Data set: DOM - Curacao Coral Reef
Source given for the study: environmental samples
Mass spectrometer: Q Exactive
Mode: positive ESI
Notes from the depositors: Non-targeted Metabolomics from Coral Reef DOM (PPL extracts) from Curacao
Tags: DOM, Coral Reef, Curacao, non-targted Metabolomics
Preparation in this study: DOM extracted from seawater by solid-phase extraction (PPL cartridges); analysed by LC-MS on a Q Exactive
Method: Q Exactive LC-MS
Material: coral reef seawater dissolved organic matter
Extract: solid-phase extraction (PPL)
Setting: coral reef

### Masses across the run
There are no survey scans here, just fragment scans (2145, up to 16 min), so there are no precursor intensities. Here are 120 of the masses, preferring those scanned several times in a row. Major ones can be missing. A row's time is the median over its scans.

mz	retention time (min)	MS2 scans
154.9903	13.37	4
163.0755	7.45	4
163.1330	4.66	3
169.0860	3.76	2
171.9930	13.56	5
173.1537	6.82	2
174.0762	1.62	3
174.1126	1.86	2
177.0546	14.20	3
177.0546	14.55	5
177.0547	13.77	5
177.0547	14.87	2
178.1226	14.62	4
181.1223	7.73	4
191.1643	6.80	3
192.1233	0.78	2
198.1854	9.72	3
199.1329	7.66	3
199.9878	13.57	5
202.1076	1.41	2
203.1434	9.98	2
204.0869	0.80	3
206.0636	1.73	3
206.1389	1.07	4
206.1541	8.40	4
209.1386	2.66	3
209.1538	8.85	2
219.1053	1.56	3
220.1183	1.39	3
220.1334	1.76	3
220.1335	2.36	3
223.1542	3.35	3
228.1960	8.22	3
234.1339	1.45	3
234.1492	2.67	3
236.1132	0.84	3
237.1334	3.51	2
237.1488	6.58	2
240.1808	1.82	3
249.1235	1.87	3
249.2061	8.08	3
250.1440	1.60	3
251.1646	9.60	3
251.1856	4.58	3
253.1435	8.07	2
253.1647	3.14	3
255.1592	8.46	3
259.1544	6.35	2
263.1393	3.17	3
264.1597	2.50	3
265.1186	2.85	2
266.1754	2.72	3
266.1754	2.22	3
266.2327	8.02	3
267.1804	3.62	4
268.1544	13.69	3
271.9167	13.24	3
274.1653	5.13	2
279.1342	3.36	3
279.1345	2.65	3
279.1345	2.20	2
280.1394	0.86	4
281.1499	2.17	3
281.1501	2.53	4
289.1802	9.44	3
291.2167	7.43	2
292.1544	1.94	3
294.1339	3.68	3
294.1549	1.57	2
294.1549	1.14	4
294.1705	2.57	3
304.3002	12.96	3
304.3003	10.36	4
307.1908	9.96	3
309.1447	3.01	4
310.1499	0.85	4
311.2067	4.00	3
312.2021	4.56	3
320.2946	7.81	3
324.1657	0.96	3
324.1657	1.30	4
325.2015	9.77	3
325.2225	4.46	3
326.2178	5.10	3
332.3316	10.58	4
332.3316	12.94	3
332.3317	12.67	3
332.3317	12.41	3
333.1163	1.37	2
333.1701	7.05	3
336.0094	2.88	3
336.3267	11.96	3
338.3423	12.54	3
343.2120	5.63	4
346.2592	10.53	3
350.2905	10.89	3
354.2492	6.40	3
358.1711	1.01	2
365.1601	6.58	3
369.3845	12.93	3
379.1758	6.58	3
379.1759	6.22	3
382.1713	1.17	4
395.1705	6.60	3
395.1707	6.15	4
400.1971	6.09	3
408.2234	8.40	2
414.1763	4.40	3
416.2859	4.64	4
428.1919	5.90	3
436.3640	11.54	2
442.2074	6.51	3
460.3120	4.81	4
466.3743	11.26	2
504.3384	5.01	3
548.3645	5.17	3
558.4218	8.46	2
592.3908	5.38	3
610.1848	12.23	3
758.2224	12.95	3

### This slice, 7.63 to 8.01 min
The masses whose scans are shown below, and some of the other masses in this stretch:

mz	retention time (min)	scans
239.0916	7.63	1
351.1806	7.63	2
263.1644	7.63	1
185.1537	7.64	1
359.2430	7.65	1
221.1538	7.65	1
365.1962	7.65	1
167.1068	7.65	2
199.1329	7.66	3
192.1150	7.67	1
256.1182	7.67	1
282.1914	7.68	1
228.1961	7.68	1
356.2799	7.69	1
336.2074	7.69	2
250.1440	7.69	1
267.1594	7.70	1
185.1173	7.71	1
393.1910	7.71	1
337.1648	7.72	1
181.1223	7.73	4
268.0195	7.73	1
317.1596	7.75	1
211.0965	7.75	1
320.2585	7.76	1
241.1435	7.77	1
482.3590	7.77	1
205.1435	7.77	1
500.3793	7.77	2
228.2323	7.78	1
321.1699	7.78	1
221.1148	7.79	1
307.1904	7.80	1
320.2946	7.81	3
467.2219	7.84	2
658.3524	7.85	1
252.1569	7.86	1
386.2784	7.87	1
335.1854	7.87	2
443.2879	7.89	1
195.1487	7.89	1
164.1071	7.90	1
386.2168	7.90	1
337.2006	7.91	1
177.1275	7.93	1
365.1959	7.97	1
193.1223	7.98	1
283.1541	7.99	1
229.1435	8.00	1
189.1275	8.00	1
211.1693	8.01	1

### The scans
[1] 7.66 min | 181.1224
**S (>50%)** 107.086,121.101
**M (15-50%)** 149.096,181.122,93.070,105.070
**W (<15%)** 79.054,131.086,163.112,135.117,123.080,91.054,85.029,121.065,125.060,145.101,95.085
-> The ion is C11H17O2+.
Peak formulas, by exact mass:
  m/z 79.054 C6H7+ (loss of C5H10O2)
  m/z 93.070 C7H9+ (loss of C4H8O2)
  m/z 105.070 C8H9+ (loss of C3H8O2)
  m/z 107.086 C8H11+ (loss of C3H6O2)
  m/z 121.101 C9H13+ (loss of C2H4O2)
  m/z 123.080 C8H11O+ (loss of C3H6O)
  m/z 131.086 C10H11+
  m/z 135.117 C10H15+ (loss of CH2O2)
  m/z 149.096 C10H13O+ (loss of CH4O)
  m/z 163.112 C11H15O+ (loss of H2O)
  m/z 181.122 C11H17O2+ precursor

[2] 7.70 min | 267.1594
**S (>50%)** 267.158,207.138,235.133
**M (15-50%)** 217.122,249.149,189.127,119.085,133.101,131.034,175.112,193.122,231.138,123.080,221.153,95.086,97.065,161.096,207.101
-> The ion is C15H23O4+.
Peak formulas, by exact mass:
  m/z 95.086 C7H11+ (loss of C8H12O4)
  m/z 97.065 C6H9O+ (loss of C9H14O3)
  m/z 119.085 C9H11+ (loss of C6H12O4)
  m/z 123.080 C8H11O+ (loss of C7H12O3)
  m/z 131.034 C5H7O4+ (loss of C10H16)
  m/z 133.101 C10H13+ (loss of C5H10O4)
  m/z 161.096 C11H13O+ (loss of C4H10O3)
  m/z 175.112 C12H15O+ (loss of C3H8O3)
  m/z 189.127 C13H17O+ (loss of C2H6O3)
  m/z 193.122 C12H17O2+ (loss of C3H6O2)
  m/z 207.101 C12H15O3+ (loss of C3H8O)
  m/z 207.138 C13H19O2+ (loss of C2H4O2)
  m/z 217.122 C14H17O2+
  m/z 221.153 C14H21O2+ (loss of CH2O2)
  m/z 231.138 C15H19O2+ (loss of 2 H2O)
  m/z 235.133 C14H19O3+ (loss of CH4O)
  m/z 249.149 C15H21O3+ (loss of H2O)
  m/z 267.158 C15H23O4+ precursor

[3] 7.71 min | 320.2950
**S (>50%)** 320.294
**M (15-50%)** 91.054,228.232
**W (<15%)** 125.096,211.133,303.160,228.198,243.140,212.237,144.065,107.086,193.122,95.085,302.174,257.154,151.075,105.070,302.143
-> The ion is C21H38NO+. Likely class: Benzene and substituted derivatives.
Possible structures for C21H38NO [M]+ (probability):
  18% benzyl-(2-hydroxydodecyl)-dimethylazanium, CCCCCCCCCCC(O)C[N+](C)(C)Cc1ccccc1
  12% benzyl-(12-hydroxydodecyl)-dimethylazanium, C[N+](C)(CCCCCCCCCCCCO)Cc1ccccc1
  5% benzyl-(11-hydroxydodecyl)-dimethylazanium, CC(O)CCCCCCCCCC[N+](C)(C)Cc1ccccc1
  65% something else
Peak formulas, by exact mass:
  m/z 91.054 C7H7+
  m/z 125.096 C8H13O+ (loss of C13H25N)
  m/z 228.232 C14H30NO+ (loss of C7H8)
  m/z 320.294 C21H38NO+ precursor

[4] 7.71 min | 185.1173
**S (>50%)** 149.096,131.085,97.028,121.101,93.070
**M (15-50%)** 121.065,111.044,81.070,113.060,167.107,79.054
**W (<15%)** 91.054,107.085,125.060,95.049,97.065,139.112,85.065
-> C10H17O3+; most likely C10H16O3 as [M+H]+. No structure assigned.
Peak formulas, by exact mass:
  m/z 79.054 C6H7+ (loss of C4H10O3)
  m/z 81.070 C6H9+ (loss of C4H8O3)
  m/z 85.065 C5H9O+ (loss of C5H8O2)
  m/z 91.054 C7H7+
  m/z 93.070 C7H9+ (loss of C3H8O3)
  m/z 95.049 C6H7O+ (loss of C4H10O2)
  m/z 97.028 C5H5O2+ (loss of C5H12O)
  m/z 97.065 C6H9O+ (loss of C4H8O2)
  m/z 107.085 C8H11+ (loss of C2H6O3)
  m/z 111.044 C6H7O2+ (loss of C4H10O)
  m/z 113.060 C6H9O2+ (loss of C4H8O)
  m/z 121.065 C8H9O+
  m/z 121.101 C9H13+ (loss of CH2O2 + H2O)
  m/z 125.060 C7H9O2+ (loss of C3H8O)
  m/z 131.085 C10H11+ (loss of 3 H2O)
  m/z 139.112 C9H15O+ (loss of CH2O2)
  m/z 149.096 C10H13O+ (loss of 2 H2O)
  m/z 167.107 C10H15O2+ (loss of H2O)

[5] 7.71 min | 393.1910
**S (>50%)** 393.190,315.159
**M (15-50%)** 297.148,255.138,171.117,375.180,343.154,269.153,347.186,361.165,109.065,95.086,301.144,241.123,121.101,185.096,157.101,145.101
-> C21H29O7+; most likely C21H28O7 as [M+H]+. No structure assigned.
Peak formulas, by exact mass:
  m/z 95.086 C7H11+
  m/z 109.065 C7H9O+
  m/z 121.101 C9H13+
  m/z 145.101 C11H13+
  m/z 157.101 C12H13+
  m/z 171.117 C13H15+
  m/z 185.096 C13H13O+
  m/z 241.123 C16H17O2+ (loss of C5H12O5)
  m/z 255.138 C17H19O2+ (loss of C4H10O5)
  m/z 269.153 C18H21O2+ (loss of C3H8O5)
  m/z 297.148 C19H21O3+
  m/z 301.144 C18H21O4+ (loss of C3H8O3)
  m/z 315.159 C19H23O4+ (loss of C2H6O3)
  m/z 343.154 C20H23O5+
  m/z 347.186 C20H27O5+ (loss of CH2O2)
  m/z 361.165 C20H25O6+ (loss of CH4O)
  m/z 375.180 C21H27O6+ (loss of H2O)
  m/z 393.190 C21H29O7+ precursor

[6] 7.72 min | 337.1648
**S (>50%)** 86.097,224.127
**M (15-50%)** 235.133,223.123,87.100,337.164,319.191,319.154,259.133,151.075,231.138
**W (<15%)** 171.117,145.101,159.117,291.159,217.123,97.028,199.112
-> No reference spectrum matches. No formula scored well. Losses from the precursor: H2O to 319.154, CH2O2 to 291.159. Small ions: 171.117 C13H15+, 159.117 C12H15+, 151.075 C9H11O2+, 145.101 C11H13+, 97.028 C5H5O2+, 86.097 C5H12N+. Often a marker: 86.097 (leucine or isoleucine immonium); isomers are possible.

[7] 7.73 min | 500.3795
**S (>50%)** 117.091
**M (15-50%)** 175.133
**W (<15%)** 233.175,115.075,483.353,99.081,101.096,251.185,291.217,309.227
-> Likely PPG (8), CC(O)COC(C)COC(C)COC(C)COC(C)COC(C)COC(C)COC(C)CO (C24H50O9, [M+NH4]+).
Possible structures for C24H50O9 [M+NH4]+ (probability):
  77% PPG (8), CC(O)COC(C)COC(C)COC(C)COC(C)COC(C)COC(C)COC(C)CO
  5% OCCCOCCCOCCCOCCCOCCCOCCCOCCCOCCCO
  4% CC(O)COC(C)COC(C)COC(C)COCC(C)OCC(C)OCC(C)OCC(C)O
  14% something else
Peak formulas, by exact mass:
  m/z 99.081 C6H11O+
  m/z 115.075 C6H11O2+
  m/z 117.091 C6H13O2+
  m/z 175.133 C9H19O3+
  m/z 233.175 C12H25O4+
  m/z 483.353 C24H51O9+ (loss of NH3)

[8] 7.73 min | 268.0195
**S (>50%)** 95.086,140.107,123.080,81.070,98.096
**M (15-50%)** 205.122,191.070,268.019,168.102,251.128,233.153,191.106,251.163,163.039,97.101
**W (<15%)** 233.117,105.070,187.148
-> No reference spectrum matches. No formula scored well.

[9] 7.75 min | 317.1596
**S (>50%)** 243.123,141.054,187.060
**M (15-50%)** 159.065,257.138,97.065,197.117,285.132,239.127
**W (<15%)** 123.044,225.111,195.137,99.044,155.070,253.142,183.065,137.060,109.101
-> C15H25O7+; most likely C15H24O7 as [M+H]+. No structure assigned.
Peak formulas, by exact mass:
  m/z 97.065 C6H9O+
  m/z 99.044 C5H7O2+
  m/z 109.101 C8H13+
  m/z 123.044 C7H7O2+ (loss of C8H18O5)
  m/z 137.060 C8H9O2+ (loss of C7H16O5)
  m/z 141.054 C7H9O3+ (loss of C8H16O4)
  m/z 155.070 C8H11O3+ (loss of C7H14O4)
  m/z 159.065 C7H11O4+ (loss of C8H14O3)
  m/z 183.065 C9H11O4+ (loss of C6H14O3)
  m/z 187.060 C8H11O5+ (loss of C7H14O2)
  m/z 195.137 C12H19O2+ (loss of C3H6O5)
  m/z 197.117 C11H17O3+ (loss of C4H8O4)
  m/z 243.123 C12H19O5+ (loss of C3H6O2)
  m/z 257.138 C13H21O5+ (loss of C2H4O2)

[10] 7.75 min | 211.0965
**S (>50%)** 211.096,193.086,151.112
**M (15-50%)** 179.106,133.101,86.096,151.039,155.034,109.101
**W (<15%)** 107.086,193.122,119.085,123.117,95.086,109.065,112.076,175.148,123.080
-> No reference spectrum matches. No formula scored well. Losses from the precursor: H2O to 193.086, C4H8 to 155.034. Small ions: 155.034 C7H7O4+, 151.112 C10H15O+, 133.101 C10H13+, 123.117 C9H15+, 123.080 C8H11O+, 119.085 C9H11+, 109.101 C8H13+, 109.065 C7H9O+, 107.086 C8H11+, 95.086 C7H11+.

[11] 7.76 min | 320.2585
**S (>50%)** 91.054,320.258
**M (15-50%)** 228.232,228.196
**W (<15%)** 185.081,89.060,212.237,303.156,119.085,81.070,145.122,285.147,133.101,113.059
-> The ion is C20H34NO2+.
Possible structures for C20H34NO2 [M]+ (probability):
  20% C[N+](C)(CCCCCCCCCCC(=O)O)Cc1ccccc1 (in silico)
  80% something else
Peak formulas, by exact mass:
  m/z 91.054 C7H7+
  m/z 228.196 C13H26NO2+ (loss of C7H8)
  m/z 228.232 C14H30NO+ (loss of C6H4O)
  m/z 320.258 C20H34NO2+ precursor

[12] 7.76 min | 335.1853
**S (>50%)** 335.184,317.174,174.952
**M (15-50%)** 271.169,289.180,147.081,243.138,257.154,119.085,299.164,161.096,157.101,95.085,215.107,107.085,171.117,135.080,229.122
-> The ion is C19H27O5+.
Peak formulas, by exact mass:
  m/z 95.085 C7H11+
  m/z 107.085 C8H11+
  m/z 119.085 C9H11+
  m/z 135.080 C9H11O+
  m/z 147.081 C10H11O+ (loss of C9H16O4)
  m/z 157.101 C12H13+ (loss of C7H14O5)
  m/z 161.096 C11H13O+ (loss of C8H14O4)
  m/z 171.117 C13H15+ (loss of C6H12O5)
  m/z 215.107 C14H15O2+ (loss of C5H12O3)
  m/z 229.122 C15H17O2+ (loss of C4H10O3)
  m/z 243.138 C16H19O2+ (loss of C3H8O3)
  m/z 257.154 C17H21O2+ (loss of C2H6O3)
  m/z 271.169 C18H23O2+ (loss of CH2O2 + H2O)
  m/z 289.180 C18H25O3+ (loss of CH2O2)
  m/z 299.164 C19H23O3+ (loss of 2 H2O)
  m/z 317.174 C19H25O4+ (loss of H2O)
  m/z 335.184 C19H27O5+ precursor

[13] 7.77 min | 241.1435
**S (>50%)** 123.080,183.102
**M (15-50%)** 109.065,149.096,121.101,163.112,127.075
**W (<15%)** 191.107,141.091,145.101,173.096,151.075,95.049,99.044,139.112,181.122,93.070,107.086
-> The ion is C13H21O4+.
Peak formulas, by exact mass:
  m/z 93.070 C7H9+ (loss of C6H12O4)
  m/z 95.049 C6H7O+ (loss of C7H14O3)
  m/z 99.044 C5H7O2+ (loss of C8H14O2)
  m/z 109.065 C7H9O+ (loss of C6H12O3)
  m/z 121.101 C9H13+ (loss of C4H8O4)
  m/z 123.080 C8H11O+ (loss of C5H10O3)
  m/z 127.075 C7H11O2+ (loss of C6H10O2)
  m/z 139.112 C9H15O+ (loss of C4H6O3)
  m/z 141.091 C8H13O2+ (loss of C5H8O2)
  m/z 145.101 C11H13+
  m/z 149.096 C10H13O+ (loss of C3H8O3)
  m/z 151.075 C9H11O2+ (loss of C4H10O2)
  m/z 163.112 C11H15O+ (loss of C2H6O3)
  m/z 173.096 C12H13O+
  m/z 181.122 C11H17O2+ (loss of C2H4O2)
  m/z 183.102 C10H15O3+ (loss of C3H6O)
  m/z 191.107 C12H15O2+

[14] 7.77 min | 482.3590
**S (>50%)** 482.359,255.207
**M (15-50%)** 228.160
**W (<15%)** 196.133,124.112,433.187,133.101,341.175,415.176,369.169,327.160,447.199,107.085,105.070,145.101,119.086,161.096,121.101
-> Ion formula probably C26H48N3O5+.
Peak formulas, by exact mass:
  m/z 196.133 C11H18NO2+
  m/z 228.160 C12H22NO3+
  m/z 255.207 C14H27N2O2+
  m/z 482.359 C26H48N3O5+ precursor

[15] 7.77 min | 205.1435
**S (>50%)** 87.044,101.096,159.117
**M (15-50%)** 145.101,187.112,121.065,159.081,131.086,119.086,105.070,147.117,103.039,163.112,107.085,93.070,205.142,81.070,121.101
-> Ion formula probably C10H21O4+.
Peak formulas, by exact mass:
  m/z 81.070 C6H9+
  m/z 87.044 C4H7O2+ (loss of C6H14O2)
  m/z 93.070 C7H9+
  m/z 101.096 C6H13O+ (loss of C4H8O3)
  m/z 103.039 C4H7O3+ (loss of C6H14O)
  m/z 105.070 C8H9+
  m/z 107.085 C8H11+
  m/z 119.086 C9H11+
  m/z 121.065 C8H9O+
  m/z 121.101 C9H13+
  m/z 205.142 C10H21O4+ precursor

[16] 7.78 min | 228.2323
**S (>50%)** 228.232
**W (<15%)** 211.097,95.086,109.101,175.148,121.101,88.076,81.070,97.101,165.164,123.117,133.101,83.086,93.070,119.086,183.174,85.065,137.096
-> Ion formula probably C14H30NO+.
Possible structures for C14H29NO [M+H]+ (probability):
  16% Tetradecanamide, CCCCCCCCCCCCCC(N)=O
  84% something else
Peak formulas, by exact mass:
  m/z 81.070 C6H9+
  m/z 83.086 C6H11+ (loss of C8H19NO)
  m/z 85.065 C5H9O+ (loss of C9H21N)
  m/z 88.076 C4H10NO+ (loss of C10H20)
  m/z 93.070 C7H9+
  m/z 95.086 C7H11+
  m/z 97.101 C7H13+ (loss of C7H17NO)
  m/z 109.101 C8H13+
  m/z 121.101 C9H13+
  m/z 123.117 C9H15+
  m/z 165.164 C12H21+
  m/z 183.174 C12H23O+ (loss of C2H7N)
  m/z 228.232 C14H30NO+ precursor

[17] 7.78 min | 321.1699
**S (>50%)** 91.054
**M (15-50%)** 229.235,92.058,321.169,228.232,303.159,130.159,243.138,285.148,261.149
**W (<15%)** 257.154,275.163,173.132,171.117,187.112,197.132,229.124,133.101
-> C18H25O5+; most likely C18H24O5 as [M+H]+. No structure assigned.
Peak formulas, by exact mass:
  m/z 91.054 C7H7+
  m/z 133.101 C10H13+ (loss of C8H12O5)
  m/z 171.117 C13H15+ (loss of C5H10O5)
  m/z 173.132 C13H17+ (loss of C5H8O5)
  m/z 187.112 C13H15O+ (loss of C5H10O4)
  m/z 197.132 C15H17+ (loss of C3H8O5)
  m/z 243.138 C16H19O2+ (loss of C2H6O3)
  m/z 257.154 C17H21O2+ (loss of CH2O2 + H2O)
  m/z 261.149 C16H21O3+ (loss of C2H4O2)
  m/z 285.148 C18H21O3+ (loss of 2 H2O)
  m/z 303.159 C18H23O4+ (loss of H2O)
  m/z 321.169 C18H25O5+ precursor

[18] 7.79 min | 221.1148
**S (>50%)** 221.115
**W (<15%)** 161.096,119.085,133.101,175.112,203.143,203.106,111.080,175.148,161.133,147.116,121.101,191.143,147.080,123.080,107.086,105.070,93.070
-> C11H18NaO3+; most likely C11H18O3 as [M+Na]+. No structure assigned. This ion alone may not settle the call.
Peak formulas, by exact mass:
  m/z 93.070 C7H9+ (loss of C4H9NaO3)
  m/z 105.070 C8H9+
  m/z 107.086 C8H11+ (loss of C3H7NaO3)
  m/z 111.080 C7H11O+ (loss of C4H7NaO2)
  m/z 119.085 C9H11+
  m/z 121.101 C9H13+ (loss of C2H5NaO3)
  m/z 123.080 C8H11O+ (loss of C3H7NaO2)
  m/z 133.101 C10H13+
  m/z 147.080 C10H11O+
  m/z 147.116 C11H15+
  m/z 161.096 C11H13O+
  m/z 221.115 C11H18NaO3+ precursor

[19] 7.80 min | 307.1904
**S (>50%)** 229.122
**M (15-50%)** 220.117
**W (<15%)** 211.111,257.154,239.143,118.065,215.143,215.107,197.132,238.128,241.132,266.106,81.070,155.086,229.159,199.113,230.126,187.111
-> C18H27O4+; most likely C18H26O4 as [M+H]+. No structure assigned.
Peak formulas, by exact mass:
  m/z 197.132 C15H17+
  m/z 211.111 C15H15O+
  m/z 215.143 C15H19O+ (loss of C3H8O3)
  m/z 229.122 C15H17O2+
  m/z 239.143 C17H19O+
  m/z 257.154 C17H21O2+

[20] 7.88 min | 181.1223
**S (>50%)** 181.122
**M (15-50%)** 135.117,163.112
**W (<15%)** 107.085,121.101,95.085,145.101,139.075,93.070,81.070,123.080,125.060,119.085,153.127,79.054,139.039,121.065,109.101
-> Appears at about the same time as scan 18, and together they fit one molecule, C11H18O3, as [M+Na]+ there and [M+H-H2O]+ here. Without that clue: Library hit: Dihydroactinidiolide; C11H16O2; [M+H]+; C1CCC2(C)OC(=O)C=C2C1(C)C.
Peak formulas, by exact mass:
  m/z 79.054 C6H7+ (loss of C5H10O2)
  m/z 81.070 C6H9+ (loss of C5H8O2)
  m/z 93.070 C7H9+ (loss of C4H8O2)
  m/z 95.085 C7H11+ (loss of C4H6O2)
  m/z 107.085 C8H11+ (loss of C3H6O2)
  m/z 109.101 C8H13+ (loss of C3H4O2)
  m/z 119.085 C9H11+ (loss of C2H6O2)
  m/z 121.065 C8H9O+ (loss of C3H8O)
  m/z 121.101 C9H13+ (loss of C2H4O2)
  m/z 123.080 C8H11O+ (loss of C3H6O)
  m/z 125.060 C7H9O2+ (loss of C4H8)
  m/z 135.117 C10H15+ (loss of CH2O2)
  m/z 139.075 C8H11O2+ (loss of C3H6)
  m/z 145.101 C11H13+ (loss of 2 H2O)
  m/z 153.127 C10H17O+ (loss of CO)
  m/z 163.112 C11H15O+ (loss of H2O)
  m/z 181.122 C11H17O2+ precursor

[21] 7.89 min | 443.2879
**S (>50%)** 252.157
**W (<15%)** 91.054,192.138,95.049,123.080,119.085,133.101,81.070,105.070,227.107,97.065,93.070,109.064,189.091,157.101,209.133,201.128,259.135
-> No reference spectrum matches. Formula candidates: C19H44N2O7P+ 0.09. Small ions: 123.080 C8H11O+, 119.085 C9H11+, 95.049 C6H7O+, 91.054 C7H7+.

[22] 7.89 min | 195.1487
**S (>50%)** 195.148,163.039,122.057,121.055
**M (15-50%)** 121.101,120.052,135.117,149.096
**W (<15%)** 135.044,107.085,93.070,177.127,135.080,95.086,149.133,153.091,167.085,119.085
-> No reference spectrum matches. No formula scored well. Small ions: 149.133 C11H17+, 149.096 C10H13O+, 135.117 C10H15+, 135.080 C9H11O+, 121.101 C9H13+, 107.085 C8H11+, 95.086 C7H11+, 93.070 C7H9+.

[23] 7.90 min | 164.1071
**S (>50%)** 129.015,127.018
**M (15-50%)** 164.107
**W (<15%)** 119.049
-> The ion is C10H14NO+. A better scan would help confirm this.

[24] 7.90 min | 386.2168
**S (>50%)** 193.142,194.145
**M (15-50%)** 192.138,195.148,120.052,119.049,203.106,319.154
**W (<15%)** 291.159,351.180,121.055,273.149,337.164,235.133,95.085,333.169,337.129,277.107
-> Ion formula probably C19H32NO7+. A better scan would help confirm this.

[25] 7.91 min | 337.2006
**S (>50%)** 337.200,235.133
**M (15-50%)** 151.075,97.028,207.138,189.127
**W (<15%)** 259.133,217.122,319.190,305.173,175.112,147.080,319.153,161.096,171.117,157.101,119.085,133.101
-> C19H29O5+; most likely C19H28O5 as [M+H]+. No structure assigned.
Peak formulas, by exact mass:
  m/z 97.028 C5H5O2+
  m/z 119.085 C9H11+
  m/z 133.101 C10H13+
  m/z 147.080 C10H11O+ (loss of C9H18O4)
  m/z 151.075 C9H11O2+ (loss of C10H18O3)
  m/z 157.101 C12H13+ (loss of C7H16O5)
  m/z 161.096 C11H13O+ (loss of C8H16O4)
  m/z 171.117 C13H15+ (loss of C6H14O5)
  m/z 175.112 C12H15O+ (loss of C7H14O4)
  m/z 189.127 C13H17O+ (loss of C6H12O4)
  m/z 207.138 C13H19O2+ (loss of C6H10O3)
  m/z 217.122 C14H17O2+ (loss of C5H12O3)
  m/z 235.133 C14H19O3+ (loss of C5H10O2)
  m/z 259.133 C16H19O3+
  m/z 319.190 C19H27O4+ (loss of H2O)
  m/z 337.200 C19H29O5+ precursor

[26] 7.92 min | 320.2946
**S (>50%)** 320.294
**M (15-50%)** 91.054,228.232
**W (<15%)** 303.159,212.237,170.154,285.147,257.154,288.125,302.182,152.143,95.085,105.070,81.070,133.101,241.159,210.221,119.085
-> The ion is C21H38NO+.
Possible structures for C21H38NO [M]+ (probability):
  18% benzyl-(2-hydroxydodecyl)-dimethylazanium, CCCCCCCCCCC(O)C[N+](C)(C)Cc1ccccc1
  12% benzyl-(12-hydroxydodecyl)-dimethylazanium, C[N+](C)(CCCCCCCCCCCCO)Cc1ccccc1
  5% benzyl-(11-hydroxydodecyl)-dimethylazanium, CC(O)CCCCCCCCCC[N+](C)(C)Cc1ccccc1
  65% something else
Peak formulas, by exact mass:
  m/z 91.054 C7H7+
  m/z 95.085 C7H11+
  m/z 105.070 C8H9+
  m/z 152.143 C10H18N+ (loss of C11H20O)
  m/z 170.154 C10H20NO+ (loss of C11H18)
  m/z 212.237 C14H30N+ (loss of C7H8O)
  m/z 228.232 C14H30NO+ (loss of C7H8)
  m/z 320.294 C21H38NO+ precursor

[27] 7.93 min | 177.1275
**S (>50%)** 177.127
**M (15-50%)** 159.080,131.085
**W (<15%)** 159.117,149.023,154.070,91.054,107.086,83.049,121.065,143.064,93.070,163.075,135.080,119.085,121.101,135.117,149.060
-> The ion is C12H17O+.

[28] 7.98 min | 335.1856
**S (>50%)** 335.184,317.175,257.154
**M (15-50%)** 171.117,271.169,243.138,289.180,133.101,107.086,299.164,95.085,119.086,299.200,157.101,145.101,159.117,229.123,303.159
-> The ion is C19H27O5+.
Peak formulas, by exact mass:
  m/z 95.085 C7H11+
  m/z 107.086 C8H11+
  m/z 119.086 C9H11+
  m/z 133.101 C10H13+
  m/z 145.101 C11H13+ (loss of C8H14O5)
  m/z 157.101 C12H13+ (loss of C7H14O5)
  m/z 159.117 C12H15+ (loss of C7H12O5)
  m/z 171.117 C13H15+ (loss of C6H12O5)
  m/z 229.123 C15H17O2+ (loss of C4H10O3)
  m/z 243.138 C16H19O2+ (loss of C3H8O3)
  m/z 257.154 C17H21O2+ (loss of C2H6O3)
  m/z 271.169 C18H23O2+ (loss of CH2O2 + H2O)
  m/z 289.180 C18H25O3+ (loss of CH2O2)
  m/z 299.164 C19H23O3+ (loss of 2 H2O)
  m/z 303.159 C18H23O4+ (loss of CH4O)
  m/z 317.175 C19H25O4+ (loss of H2O)
  m/z 335.184 C19H27O5+ precursor

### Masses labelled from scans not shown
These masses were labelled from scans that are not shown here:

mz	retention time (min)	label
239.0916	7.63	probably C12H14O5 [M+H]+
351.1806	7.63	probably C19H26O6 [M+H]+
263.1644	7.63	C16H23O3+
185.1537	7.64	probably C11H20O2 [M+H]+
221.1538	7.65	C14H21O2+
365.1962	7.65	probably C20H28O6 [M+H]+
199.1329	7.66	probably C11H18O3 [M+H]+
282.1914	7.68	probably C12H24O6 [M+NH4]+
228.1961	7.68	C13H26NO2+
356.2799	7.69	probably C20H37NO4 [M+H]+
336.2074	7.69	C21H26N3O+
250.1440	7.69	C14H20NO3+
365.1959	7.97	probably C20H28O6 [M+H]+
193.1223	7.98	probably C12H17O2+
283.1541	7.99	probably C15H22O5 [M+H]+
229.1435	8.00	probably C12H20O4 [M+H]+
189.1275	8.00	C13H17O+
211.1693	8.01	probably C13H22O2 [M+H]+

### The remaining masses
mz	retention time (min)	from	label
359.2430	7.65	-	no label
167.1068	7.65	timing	probably [M+H-H2O]+ of the molecule that gives 185.1173 (C10H16O3)
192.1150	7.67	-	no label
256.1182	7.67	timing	probably [M+NH4]+ of the molecule that gives 239.0916 (C12H14O5)
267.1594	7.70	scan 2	C15H23O4+
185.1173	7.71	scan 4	probably C10H16O3 [M+H]+
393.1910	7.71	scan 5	probably C21H28O7 [M+H]+
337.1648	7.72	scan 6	no label
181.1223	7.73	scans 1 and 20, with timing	putatively Dihydroactinidiolide, C11H16O2 [M+H]+, though it may just be [M+H-H2O]+ of the molecule that gives 221.1148 (C11H18O3)
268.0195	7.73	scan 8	no label
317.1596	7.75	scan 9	probably C15H24O7 [M+H]+
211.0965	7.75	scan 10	no label
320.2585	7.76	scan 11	C20H34NO2+
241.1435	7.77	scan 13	C13H21O4+
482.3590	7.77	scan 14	tentatively C26H48N3O5+
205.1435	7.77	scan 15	tentatively C10H21O4+
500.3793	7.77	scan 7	likely PPG (8), C24H50O9 [M+NH4]+, usually a lab contaminant
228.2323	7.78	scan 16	tentatively C14H30NO+
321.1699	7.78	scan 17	probably C18H24O5 [M+H]+
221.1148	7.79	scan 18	probably C11H18O3 [M+Na]+
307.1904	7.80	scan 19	probably C18H26O4 [M+H]+
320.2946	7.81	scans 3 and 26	C21H38NO+
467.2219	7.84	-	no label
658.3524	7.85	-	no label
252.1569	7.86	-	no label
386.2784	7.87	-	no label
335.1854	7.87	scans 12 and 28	C19H27O5+
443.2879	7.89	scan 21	no label
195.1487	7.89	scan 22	no label
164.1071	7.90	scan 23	probably C10H14NO+
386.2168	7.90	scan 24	tentatively C19H32NO7+
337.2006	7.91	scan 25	probably C19H28O5 [M+H]+
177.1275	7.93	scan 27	probably C12H17O+

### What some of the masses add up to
- At 7.63 min, 2 masses probably come from one molecule, C12H14O5: 239.0916 [M+H]+ and 256.1182 [M+NH4]+.
- At 7.71 min, 2 masses probably come from one molecule, C10H16O3: 185.1173 [M+H]+ and 167.1068 [M+H-H2O]+.